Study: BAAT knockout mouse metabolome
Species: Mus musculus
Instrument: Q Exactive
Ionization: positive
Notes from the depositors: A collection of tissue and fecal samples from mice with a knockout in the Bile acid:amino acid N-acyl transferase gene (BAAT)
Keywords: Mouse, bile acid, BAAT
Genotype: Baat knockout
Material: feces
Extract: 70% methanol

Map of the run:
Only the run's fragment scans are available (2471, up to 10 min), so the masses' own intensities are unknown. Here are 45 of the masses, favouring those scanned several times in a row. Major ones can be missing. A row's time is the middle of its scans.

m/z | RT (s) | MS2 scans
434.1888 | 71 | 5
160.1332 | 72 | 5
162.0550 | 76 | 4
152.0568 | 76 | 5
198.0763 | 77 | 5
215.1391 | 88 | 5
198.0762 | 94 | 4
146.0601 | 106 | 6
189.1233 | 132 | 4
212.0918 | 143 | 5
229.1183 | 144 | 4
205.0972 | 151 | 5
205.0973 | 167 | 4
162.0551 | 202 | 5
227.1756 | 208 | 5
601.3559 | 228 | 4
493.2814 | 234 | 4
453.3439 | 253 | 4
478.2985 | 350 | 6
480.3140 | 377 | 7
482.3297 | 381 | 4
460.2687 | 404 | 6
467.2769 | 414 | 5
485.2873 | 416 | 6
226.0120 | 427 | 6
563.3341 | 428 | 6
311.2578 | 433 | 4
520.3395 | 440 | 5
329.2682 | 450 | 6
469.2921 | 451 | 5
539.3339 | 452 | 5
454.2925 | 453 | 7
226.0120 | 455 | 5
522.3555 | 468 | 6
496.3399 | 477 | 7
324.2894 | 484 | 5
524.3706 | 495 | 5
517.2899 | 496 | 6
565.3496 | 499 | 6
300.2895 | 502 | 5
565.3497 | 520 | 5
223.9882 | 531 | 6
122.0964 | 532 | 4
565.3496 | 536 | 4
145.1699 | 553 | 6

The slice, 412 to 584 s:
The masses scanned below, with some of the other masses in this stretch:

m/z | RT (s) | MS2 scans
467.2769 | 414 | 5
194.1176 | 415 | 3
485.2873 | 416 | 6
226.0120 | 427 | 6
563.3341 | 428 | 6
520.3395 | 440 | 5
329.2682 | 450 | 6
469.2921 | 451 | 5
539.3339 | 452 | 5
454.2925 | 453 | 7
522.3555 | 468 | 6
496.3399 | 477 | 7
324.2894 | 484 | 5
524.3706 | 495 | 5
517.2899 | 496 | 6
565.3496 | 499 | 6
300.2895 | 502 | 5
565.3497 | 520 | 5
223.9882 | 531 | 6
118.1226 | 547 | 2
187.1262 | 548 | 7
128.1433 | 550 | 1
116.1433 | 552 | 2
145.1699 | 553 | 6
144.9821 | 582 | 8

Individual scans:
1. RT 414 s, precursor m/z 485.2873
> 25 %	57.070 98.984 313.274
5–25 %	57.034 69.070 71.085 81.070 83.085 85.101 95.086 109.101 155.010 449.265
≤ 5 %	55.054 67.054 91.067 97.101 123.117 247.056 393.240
Assigned ions: 313.274 C19H37O3+, 57.070 C4H9+. A weak lead: LPG 16:0, C22H45O9P, [M+H]+.

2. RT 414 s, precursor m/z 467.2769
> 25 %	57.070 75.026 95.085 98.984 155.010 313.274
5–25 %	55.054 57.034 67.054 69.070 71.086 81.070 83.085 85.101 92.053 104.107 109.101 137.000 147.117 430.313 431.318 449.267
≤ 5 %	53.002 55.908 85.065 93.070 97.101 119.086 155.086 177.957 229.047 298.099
Comes out with scan 1, and the two masses fit one molecule, C22H45O9P, as [M+H]+ there and [M+H-H2O]+ here. Mass differences fit H2O to 449.267. A weak lead: LPG 16:0, C22H45O9P, [M+H-H2O]+. Another ion of the same compound would help confirm this.

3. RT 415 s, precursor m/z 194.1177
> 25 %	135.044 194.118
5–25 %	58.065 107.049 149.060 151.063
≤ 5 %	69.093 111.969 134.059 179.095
Mass differences fit C2H7N to 149.060, C3H9N to 135.044. Assigned ions: 135.044 C8H7O2+, 58.065 C3H8N+. [M]+ of C11H16NO2; best candidate, uncertain: (4-carboxyphenyl)methyl-trimethylazanium, C[N+](C)(C)Cc1ccc(C(=O)O)cc1.
Chance of each structure for C11H16NO2 [M]+:
- (4-carboxyphenyl)methyl-trimethylazanium, C[N+](C)(C)Cc1ccc(C(=O)O)cc1: 0.57
- (3-carboxyphenyl)methyl-trimethylazanium, C[N+](C)(C)Cc1cccc(C(=O)O)c1: 0.06
- none of these: 0.37

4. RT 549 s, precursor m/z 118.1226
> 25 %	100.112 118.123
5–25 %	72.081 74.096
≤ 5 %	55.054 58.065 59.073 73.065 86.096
Mass differences fit H2O to 100.112, C2H6O to 72.081. Fragments: 100.112 C6H14N+, 72.081 C4H10N+. Likely N,N-Diethylethanolamine, CCN(CC)CCO (C6H15NO, [M+H]+). Class: Organonitrogen compounds.
Chance of each structure for C6H15NO [M+H]+:
- N,N-Diethylethanolamine, CCN(CC)CCO: 0.89
- none of these: 0.11

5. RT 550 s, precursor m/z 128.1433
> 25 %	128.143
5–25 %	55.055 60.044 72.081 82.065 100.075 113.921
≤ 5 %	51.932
Mass differences fit C4H8 to 72.081. Assigned product ions: 72.081 C4H10N+, 55.055 C4H7+. Ion C8H18N+, likely [M+H]+ of C8H17N; structure open.

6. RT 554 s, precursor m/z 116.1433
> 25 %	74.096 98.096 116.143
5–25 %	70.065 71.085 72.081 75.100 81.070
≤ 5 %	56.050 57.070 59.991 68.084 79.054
Mass differences fit C3H6 to 74.096. Composition C7H18N+; not identified further. This scan alone may not settle the call.

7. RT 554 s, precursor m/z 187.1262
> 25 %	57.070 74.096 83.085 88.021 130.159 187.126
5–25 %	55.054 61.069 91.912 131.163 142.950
[M+H]+ of C9H18N2S; best candidate, uncertain: 3-cyclohexyl-1,1-dimethylthiourea, CN(C)C(=S)NC1CCCCC1. The call may need more than this one scan.
Chance of each structure for C9H18N2S [M+H]+:
- 3-cyclohexyl-1,1-dimethylthiourea, CN(C)C(=S)NC1CCCCC1: 0.51
- none of these: 0.49

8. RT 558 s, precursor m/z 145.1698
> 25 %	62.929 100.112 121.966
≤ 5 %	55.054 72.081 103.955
Mass differences fit C2H7N to 100.112. Ion C8H21N2+, likely [M+H]+ of C8H20N2; structure open. Much of the strong signal is not assigned to this ion.

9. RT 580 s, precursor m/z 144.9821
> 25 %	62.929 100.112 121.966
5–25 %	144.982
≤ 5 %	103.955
Reads as inorganic or metal-containing ion.

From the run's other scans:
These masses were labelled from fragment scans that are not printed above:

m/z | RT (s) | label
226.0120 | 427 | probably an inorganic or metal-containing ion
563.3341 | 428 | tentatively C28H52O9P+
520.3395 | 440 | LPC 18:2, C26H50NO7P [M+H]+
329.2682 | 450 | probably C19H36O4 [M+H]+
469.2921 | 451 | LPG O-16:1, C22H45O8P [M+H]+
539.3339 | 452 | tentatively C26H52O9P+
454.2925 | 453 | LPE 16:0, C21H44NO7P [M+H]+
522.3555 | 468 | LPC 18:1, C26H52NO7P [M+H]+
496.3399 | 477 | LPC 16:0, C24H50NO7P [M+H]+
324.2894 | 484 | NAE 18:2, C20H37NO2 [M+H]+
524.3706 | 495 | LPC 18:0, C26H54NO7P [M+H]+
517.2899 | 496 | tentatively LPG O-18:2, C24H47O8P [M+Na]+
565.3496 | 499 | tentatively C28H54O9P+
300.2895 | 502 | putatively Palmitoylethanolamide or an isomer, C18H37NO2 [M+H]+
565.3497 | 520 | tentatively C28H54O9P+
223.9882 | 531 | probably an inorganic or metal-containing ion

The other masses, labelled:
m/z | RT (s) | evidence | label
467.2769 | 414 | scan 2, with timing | probably [M+H-H2O]+ of the molecule that gives 485.2873 (tentatively LPG 16:0)
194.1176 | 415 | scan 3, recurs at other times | tentatively (4-carboxyphenyl)methyl-trimethylazanium, C11H16NO2 [M]+, usually a lab contaminant (perhaps background, or a peak's tail)
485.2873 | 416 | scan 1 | tentatively LPG 16:0, C22H45O9P [M+H]+
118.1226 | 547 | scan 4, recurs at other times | likely N,N-Diethylethanolamine, C6H15NO [M+H]+, usually a lab contaminant (perhaps background, or a peak's tail)
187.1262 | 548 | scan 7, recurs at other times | tentatively 3-cyclohexyl-1,1-dimethylthiourea, C9H18N2S [M+H]+ (perhaps background, or a peak's tail)
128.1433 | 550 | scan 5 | probably C8H17N [M+H]+
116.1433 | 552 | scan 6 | probably C7H18N+
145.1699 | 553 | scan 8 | probably C8H20N2 [M+H]+ (the spectrum may be mixed)
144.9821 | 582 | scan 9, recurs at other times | probably an inorganic or metal-containing ion (perhaps background, or a peak's tail)

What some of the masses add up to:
- At 416 s, 2 masses probably come from one molecule, tentatively LPG 16:0 (C22H45O9P): 485.2873 [M+H]+ and 467.2769 [M+H-H2O]+.